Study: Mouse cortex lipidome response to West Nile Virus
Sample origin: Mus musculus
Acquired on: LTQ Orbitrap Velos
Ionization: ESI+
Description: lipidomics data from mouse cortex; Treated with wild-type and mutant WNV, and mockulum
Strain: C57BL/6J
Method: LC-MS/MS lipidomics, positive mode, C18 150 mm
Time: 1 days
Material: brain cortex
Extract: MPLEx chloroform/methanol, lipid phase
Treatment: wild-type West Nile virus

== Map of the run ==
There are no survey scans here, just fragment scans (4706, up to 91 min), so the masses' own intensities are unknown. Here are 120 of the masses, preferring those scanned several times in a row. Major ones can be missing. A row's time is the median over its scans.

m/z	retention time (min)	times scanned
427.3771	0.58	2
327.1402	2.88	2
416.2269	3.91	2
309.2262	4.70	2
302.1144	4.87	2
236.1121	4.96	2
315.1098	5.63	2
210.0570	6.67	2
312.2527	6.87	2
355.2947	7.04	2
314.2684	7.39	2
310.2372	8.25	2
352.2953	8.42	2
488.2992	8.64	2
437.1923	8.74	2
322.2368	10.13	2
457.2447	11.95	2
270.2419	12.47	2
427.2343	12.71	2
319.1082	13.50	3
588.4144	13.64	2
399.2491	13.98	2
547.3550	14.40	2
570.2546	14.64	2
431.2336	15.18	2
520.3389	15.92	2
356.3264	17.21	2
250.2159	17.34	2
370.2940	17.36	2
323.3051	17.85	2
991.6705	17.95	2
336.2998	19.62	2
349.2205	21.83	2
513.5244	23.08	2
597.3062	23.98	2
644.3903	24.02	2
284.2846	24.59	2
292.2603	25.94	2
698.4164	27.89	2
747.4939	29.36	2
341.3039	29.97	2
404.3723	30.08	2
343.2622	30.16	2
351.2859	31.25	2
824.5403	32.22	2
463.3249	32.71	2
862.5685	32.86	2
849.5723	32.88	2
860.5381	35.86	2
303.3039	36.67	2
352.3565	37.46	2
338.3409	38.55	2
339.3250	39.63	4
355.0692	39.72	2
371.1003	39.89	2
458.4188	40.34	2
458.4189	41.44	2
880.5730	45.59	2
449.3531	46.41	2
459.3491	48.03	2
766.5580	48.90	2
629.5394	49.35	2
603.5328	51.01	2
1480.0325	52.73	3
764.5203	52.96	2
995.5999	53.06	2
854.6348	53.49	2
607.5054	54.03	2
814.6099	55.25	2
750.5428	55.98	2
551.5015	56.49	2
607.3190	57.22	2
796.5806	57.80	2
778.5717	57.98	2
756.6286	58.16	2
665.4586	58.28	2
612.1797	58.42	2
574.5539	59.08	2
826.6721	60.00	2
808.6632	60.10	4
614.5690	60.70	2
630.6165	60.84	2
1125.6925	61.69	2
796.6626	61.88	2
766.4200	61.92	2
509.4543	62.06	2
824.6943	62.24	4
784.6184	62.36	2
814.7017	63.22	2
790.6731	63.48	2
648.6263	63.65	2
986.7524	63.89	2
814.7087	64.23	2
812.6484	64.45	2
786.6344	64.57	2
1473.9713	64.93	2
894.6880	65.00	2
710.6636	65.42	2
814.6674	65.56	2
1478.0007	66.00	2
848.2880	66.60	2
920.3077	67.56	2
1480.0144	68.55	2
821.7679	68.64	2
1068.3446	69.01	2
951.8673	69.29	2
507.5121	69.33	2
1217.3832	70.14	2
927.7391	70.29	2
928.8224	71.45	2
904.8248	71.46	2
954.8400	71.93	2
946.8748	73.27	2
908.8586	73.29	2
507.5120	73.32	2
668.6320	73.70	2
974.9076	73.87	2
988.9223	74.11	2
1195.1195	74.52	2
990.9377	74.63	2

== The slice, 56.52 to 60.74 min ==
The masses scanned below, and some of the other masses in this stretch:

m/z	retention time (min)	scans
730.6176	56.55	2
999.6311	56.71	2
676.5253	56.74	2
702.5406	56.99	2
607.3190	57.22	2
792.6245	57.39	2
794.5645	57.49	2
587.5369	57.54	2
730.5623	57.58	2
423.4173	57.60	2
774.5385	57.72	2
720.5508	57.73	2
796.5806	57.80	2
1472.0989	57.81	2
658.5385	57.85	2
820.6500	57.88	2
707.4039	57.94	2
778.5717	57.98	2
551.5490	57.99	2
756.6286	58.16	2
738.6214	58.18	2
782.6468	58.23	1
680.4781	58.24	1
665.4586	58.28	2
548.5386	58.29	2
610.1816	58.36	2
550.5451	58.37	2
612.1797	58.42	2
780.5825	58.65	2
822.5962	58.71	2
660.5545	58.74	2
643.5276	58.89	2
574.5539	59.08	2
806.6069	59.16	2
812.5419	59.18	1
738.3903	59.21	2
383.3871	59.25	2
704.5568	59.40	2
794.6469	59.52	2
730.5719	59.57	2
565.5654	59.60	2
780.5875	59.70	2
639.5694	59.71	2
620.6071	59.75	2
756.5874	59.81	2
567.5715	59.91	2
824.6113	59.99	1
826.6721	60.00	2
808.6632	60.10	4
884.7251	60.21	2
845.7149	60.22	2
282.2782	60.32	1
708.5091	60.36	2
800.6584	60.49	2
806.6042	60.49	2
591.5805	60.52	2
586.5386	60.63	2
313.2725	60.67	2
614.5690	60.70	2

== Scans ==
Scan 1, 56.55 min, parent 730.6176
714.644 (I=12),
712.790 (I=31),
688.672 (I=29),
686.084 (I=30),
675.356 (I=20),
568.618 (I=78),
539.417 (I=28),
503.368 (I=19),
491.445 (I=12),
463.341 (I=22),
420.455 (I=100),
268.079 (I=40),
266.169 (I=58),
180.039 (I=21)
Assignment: Composition C42H84NO8+; not identified further. A better scan would help confirm this.

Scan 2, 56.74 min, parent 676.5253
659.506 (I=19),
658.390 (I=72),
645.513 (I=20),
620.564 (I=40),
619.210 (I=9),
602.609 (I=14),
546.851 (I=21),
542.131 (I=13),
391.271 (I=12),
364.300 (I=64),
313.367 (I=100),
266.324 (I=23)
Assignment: Composition C37H75NO7P+; not identified further. A better scan would help confirm this.

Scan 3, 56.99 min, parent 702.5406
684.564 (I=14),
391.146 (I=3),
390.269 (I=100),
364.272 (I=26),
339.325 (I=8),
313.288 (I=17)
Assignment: Ion formula probably C39H77NO7P+. A better scan would help confirm this. Some main peaks are unassigned, so the spectrum may be mixed.

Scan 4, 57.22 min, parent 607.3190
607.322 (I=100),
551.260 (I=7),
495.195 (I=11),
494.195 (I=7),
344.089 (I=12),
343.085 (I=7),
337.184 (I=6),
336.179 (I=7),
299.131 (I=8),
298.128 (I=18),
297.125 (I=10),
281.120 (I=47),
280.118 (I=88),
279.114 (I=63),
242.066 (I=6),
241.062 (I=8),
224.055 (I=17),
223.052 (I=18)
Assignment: Ion formula probably C33H51O6P2+. The selected precursor is its M+2 isotope peak.

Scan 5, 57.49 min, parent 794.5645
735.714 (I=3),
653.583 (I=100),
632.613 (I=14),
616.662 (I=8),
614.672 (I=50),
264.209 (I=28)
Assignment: Ion formula probably C45H81NO8P+. A better scan would help confirm this.

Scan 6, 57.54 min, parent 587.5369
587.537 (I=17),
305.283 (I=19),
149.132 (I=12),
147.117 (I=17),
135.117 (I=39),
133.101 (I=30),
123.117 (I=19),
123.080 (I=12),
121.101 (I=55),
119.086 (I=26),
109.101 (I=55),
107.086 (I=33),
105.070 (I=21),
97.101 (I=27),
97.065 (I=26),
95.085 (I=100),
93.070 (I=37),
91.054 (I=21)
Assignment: Ion formula probably C39H71O3+. (p = 0.71).
Assigned peaks: 91.054 = C7H7+; 93.070 = C7H9+; 95.085 = C7H11+; 97.065 = C6H9O+; 97.101 = C7H13+; 105.070 = C8H9+; 107.086 = C8H11+; 109.101 = C8H13+; 119.086 = C9H11+; 121.101 = C9H13+; 123.080 = C8H11O+; 123.117 = C9H15+; 133.101 = C10H13+; 135.117 = C10H15+; 147.117 = C11H15+; 149.132 = C11H17+; 305.283 = C21H37O+; 587.537 = C39H71O3+ (precursor)

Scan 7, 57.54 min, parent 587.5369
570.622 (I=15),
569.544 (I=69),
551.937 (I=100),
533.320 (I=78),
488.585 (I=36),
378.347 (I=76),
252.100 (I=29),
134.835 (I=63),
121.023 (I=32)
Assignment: Ion formula probably C39H71O3+. A better scan would help confirm this.

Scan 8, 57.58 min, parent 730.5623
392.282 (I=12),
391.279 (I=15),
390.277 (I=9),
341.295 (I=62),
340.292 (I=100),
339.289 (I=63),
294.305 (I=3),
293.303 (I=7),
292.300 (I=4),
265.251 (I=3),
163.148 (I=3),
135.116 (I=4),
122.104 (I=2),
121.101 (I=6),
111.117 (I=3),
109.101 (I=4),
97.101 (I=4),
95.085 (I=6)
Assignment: Small ions: 121.101 C9H13+, 95.085 C7H11+. No confident formula. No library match.

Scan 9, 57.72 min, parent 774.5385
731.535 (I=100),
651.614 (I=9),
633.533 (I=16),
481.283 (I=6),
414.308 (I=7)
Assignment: Tentatively the lipid PE O-38:5 (C43H78NO7P, [M+Na]+). A better scan would help confirm this. (p = 0.67).
Assigned peaks: 633.533 = C38H75NaO3P+; 731.535 = C42H77NaO6P+ (loss of HNCO)

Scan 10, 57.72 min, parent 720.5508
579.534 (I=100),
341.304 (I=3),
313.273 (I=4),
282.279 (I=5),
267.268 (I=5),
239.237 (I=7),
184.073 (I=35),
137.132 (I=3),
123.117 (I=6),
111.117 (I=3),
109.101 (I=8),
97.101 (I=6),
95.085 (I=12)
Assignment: Composition C39H79NO8P+; not identified further. (p = 1.00). Class: Glycerophospholipids.
Assigned peaks: 95.085 = C7H11+; 97.101 = C7H13+; 109.101 = C8H13+; 123.117 = C9H15+; 184.073 = C5H15NO4P+; 239.237 = C16H31O+; 267.268 = C18H35O+; 282.279 = C18H36NO+; 579.534 = C37H71O4+

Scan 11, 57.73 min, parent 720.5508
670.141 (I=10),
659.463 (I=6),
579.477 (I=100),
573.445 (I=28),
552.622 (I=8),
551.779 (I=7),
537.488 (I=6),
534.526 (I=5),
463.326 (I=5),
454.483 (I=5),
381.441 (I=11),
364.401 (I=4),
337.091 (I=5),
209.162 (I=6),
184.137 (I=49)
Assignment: Ion formula probably C39H79NO8P+. (p = 0.74).
Assigned peaks: 534.526 = C35H68NO2+; 537.488 = C34H65O4+; 573.445 = C36H62O3P+; 579.477 = C32H68O6P+

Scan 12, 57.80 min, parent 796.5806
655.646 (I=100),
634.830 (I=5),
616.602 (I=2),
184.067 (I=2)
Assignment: Composition C45H83NO8P+; not identified further. A better scan would help confirm this. Some main peaks are unassigned, so the spectrum may be mixed.

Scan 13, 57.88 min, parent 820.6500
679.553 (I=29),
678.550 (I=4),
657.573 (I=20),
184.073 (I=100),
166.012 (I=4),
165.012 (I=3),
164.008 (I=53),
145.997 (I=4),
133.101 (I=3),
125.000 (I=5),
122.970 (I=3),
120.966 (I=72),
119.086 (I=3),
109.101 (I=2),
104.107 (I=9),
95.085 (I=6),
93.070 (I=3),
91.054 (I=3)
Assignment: Small ions: 104.107 C5H14NO+, 95.085 C7H11+. No confident formula. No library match.

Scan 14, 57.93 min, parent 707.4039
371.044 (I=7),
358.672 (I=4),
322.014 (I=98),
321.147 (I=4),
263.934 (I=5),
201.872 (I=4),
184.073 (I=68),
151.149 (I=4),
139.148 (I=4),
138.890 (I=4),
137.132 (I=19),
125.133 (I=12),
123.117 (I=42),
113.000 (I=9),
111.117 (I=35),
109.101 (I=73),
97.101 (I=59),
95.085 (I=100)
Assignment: Small ions: 137.132 C10H17+, 125.133 C9H17+, 123.117 C9H15+, 111.117 C8H15+, 109.101 C8H13+, 97.101 C7H13+, 95.085 C7H11+. No confident formula. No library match.

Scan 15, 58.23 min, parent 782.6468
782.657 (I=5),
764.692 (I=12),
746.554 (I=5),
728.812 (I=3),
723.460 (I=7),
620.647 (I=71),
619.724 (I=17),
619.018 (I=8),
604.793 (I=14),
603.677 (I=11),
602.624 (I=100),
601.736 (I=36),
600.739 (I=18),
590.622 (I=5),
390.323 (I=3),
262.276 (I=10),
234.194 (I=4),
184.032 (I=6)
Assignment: Tentatively the lipid HexCer 40:1;O3 (C46H89NO9, [M+H-H2O]+). A better scan would help confirm this. (p = 0.66).
Assigned peaks: 590.622 = C40H80NO+; 602.624 = C41H80NO+; 782.657 = C46H88NO8+ (precursor)

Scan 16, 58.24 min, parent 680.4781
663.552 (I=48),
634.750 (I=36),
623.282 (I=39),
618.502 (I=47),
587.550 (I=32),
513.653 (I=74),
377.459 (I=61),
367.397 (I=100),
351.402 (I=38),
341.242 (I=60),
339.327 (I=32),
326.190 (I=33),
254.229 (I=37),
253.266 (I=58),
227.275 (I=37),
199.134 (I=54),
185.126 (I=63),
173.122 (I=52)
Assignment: Ion formula probably C42H67NO4P+. This ion alone may not settle the call.

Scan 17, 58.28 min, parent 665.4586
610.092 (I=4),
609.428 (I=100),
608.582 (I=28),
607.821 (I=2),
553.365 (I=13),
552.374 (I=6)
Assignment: Ion formula probably C42H64O4P+. The selected precursor is its M+2 isotope peak.

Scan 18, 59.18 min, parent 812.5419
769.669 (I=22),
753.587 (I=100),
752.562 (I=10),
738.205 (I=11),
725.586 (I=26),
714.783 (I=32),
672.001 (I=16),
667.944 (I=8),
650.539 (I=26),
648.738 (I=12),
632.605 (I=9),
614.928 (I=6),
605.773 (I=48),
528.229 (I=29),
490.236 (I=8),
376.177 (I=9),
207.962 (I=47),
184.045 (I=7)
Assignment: Ion formula probably C44H79NO10P+.

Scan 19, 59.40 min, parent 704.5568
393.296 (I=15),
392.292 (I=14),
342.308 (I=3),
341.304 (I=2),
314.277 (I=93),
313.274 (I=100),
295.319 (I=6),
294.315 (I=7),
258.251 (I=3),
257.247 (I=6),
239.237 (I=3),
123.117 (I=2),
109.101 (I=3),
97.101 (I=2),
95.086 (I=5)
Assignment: [M+H]+ of PE O-34:1, C39H78NO7P. (p = 0.95).
Assigned peaks: 95.086 = C7H11+; 257.247 = C16H33O2+; 294.315 = C20H40N+; 313.274 = C19H37O3+; 392.292 = C20H43NO4P+

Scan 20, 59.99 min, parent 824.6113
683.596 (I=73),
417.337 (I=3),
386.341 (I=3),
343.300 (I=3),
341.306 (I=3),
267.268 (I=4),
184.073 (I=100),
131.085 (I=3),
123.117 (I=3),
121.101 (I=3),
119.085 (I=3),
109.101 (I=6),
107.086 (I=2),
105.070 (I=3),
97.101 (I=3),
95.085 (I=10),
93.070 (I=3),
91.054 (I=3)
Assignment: Composition C47H87NO8P+; not identified further. (p = 0.99). Class: Glycerophospholipids.
Assigned peaks: 95.085 = C7H11+; 109.101 = C8H13+; 184.073 = C5H15NO4P+; 267.268 = C18H35O+; 683.596 = C45H79O4+

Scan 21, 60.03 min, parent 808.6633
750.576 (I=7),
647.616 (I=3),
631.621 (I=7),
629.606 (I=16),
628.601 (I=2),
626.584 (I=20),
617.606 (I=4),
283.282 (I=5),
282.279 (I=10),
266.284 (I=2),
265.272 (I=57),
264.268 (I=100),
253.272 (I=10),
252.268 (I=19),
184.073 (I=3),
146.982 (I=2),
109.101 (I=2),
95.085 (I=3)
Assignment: Level 3: HexCer 18:1;O2/24:2 | C48H89NO8 | [M+H]+.
Assigned peaks: 252.268 = C17H34N+; 264.268 = C18H34N+; 282.279 = C18H36NO+; 629.606 = C39H81O5+

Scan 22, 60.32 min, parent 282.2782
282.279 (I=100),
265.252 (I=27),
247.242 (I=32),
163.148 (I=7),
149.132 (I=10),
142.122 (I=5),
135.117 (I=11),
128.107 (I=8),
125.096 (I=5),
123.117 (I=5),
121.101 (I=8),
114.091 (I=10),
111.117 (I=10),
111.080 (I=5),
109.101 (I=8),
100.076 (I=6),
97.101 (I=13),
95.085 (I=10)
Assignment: Composition C18H36NO+; not identified further. (p = 1.00). Class: Fatty Acyls.
Assigned peaks: 95.085 = C7H11+; 97.101 = C7H13+; 100.076 = C5H10NO+; 109.101 = C8H13+; 111.080 = C7H11O+; 111.117 = C8H15+; 114.091 = C6H12NO+; 121.101 = C9H13+; 123.117 = C9H15+; 125.096 = C8H13O+; 128.107 = C7H14NO+; 135.117 = C10H15+; 142.122 = C8H16NO+; 149.132 = C11H17+; 247.242 = C18H31+ (loss of H2O + NH3); 265.252 = C18H33O+ (loss of NH3); 282.279 = C18H36NO+ (precursor)

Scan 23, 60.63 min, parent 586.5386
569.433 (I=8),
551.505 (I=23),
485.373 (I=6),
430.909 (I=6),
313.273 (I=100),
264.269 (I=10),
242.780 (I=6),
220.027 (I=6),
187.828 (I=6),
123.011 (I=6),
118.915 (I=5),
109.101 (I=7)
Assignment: Lipid: DG 16:0_16:0 (C35H68O5, [M+NH4]+). Branching and the place of the chain on the backbone are not determined.
Assigned peaks: 109.101 = C8H13+; 264.269 = C18H34N+; 313.273 = C19H37O3+; 551.505 = C35H67O4+ (loss of H2O + NH3)

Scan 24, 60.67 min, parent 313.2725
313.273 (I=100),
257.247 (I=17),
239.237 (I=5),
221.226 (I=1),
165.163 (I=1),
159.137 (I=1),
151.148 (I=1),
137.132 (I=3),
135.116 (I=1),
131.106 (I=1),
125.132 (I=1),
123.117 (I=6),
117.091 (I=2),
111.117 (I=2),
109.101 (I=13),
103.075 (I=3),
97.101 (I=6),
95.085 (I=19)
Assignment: Composition C19H37O3+; not identified further. (p = 1.00). Class: Glycerolipids.
Assigned peaks: 95.085 = C7H11+; 97.101 = C7H13+; 103.075 = C5H11O2+; 109.101 = C8H13+; 111.117 = C8H15+; 117.091 = C6H13O2+; 123.117 = C9H15+; 125.132 = C9H17+; 137.132 = C10H17+; 151.148 = C11H19+; 165.163 = C12H21+; 221.226 = C16H29+ (loss of C3H8O3); 239.237 = C16H31O+ (loss of C3H6O2); 257.247 = C16H33O2+ (loss of C3H4O); 313.273 = C19H37O3+ (precursor)

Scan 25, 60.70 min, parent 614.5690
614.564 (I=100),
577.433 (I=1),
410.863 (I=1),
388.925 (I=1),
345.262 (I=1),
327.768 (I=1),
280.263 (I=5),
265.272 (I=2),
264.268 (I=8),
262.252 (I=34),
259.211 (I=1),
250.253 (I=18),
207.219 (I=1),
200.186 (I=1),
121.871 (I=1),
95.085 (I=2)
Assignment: Formula candidates: C37H76NO5+ 0.90. If C37H76NO5+: assigned ions: 280.263 C18H34NO+, 264.268 C18H34N+, 262.252 C18H32N+, 250.253 C17H32N+, 95.085 C7H11+. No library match.

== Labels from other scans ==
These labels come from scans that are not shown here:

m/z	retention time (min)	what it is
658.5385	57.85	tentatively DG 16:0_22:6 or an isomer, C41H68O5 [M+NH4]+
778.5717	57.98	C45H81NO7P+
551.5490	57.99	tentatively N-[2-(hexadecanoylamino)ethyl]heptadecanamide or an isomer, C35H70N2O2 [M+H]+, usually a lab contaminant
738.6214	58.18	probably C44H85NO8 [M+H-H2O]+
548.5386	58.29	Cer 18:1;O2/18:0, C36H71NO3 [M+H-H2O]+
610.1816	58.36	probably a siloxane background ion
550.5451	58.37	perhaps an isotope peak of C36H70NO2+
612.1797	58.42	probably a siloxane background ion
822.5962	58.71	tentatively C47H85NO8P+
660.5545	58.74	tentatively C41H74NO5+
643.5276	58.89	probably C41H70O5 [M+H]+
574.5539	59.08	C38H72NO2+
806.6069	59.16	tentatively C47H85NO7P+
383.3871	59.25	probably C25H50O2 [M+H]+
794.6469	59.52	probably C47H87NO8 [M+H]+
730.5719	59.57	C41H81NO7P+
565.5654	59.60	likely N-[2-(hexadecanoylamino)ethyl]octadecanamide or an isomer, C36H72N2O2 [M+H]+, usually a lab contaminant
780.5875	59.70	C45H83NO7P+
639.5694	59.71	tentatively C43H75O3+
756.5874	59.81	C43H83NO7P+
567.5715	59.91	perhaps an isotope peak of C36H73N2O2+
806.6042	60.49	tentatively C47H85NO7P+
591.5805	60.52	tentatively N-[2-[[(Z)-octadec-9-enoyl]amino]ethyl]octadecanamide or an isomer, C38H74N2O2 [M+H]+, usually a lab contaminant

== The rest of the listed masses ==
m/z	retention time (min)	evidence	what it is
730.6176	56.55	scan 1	probably C42H84NO8+
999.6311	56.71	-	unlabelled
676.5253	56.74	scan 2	probably C37H75NO7P+
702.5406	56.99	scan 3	tentatively C39H77NO7P+ (the spectrum may be mixed)
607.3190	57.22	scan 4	perhaps an isotope peak of C33H51O6P2+
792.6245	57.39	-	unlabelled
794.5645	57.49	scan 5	tentatively C45H81NO8P+
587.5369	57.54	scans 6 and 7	tentatively C39H71O3+
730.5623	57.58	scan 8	unlabelled
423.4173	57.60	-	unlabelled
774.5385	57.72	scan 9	tentatively PE O-38:5, C43H78NO7P [M+Na]+
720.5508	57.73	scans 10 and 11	C39H79NO8P+
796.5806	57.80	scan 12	probably C45H83NO8P+ (the spectrum may be mixed)
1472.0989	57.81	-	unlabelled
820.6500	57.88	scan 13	unlabelled
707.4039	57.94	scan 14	unlabelled
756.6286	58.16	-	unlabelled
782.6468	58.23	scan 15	tentatively HexCer 40:1;O3, C46H89NO9 [M+H-H2O]+
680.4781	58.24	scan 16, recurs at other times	tentatively C42H67NO4P+ (perhaps background, or a peak's tail)
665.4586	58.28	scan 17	perhaps an isotope peak of C42H64O4P+
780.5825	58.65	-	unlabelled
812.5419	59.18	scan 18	tentatively C44H79NO10P+
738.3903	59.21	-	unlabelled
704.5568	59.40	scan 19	PE O-34:1, C39H78NO7P [M+H]+
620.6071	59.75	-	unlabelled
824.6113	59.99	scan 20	C47H87NO8P+
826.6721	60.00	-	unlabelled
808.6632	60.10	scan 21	HexCer 18:1;O2/24:2, C48H89NO8 [M+H]+
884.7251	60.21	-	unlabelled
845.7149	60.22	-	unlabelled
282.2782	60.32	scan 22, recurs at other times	C18H36NO+ (perhaps background, or a peak's tail)
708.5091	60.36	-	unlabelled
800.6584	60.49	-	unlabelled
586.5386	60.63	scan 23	DG 16:0_16:0, C35H68O5 [M+NH4]+
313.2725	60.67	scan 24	C19H37O3+
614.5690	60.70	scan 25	unlabelled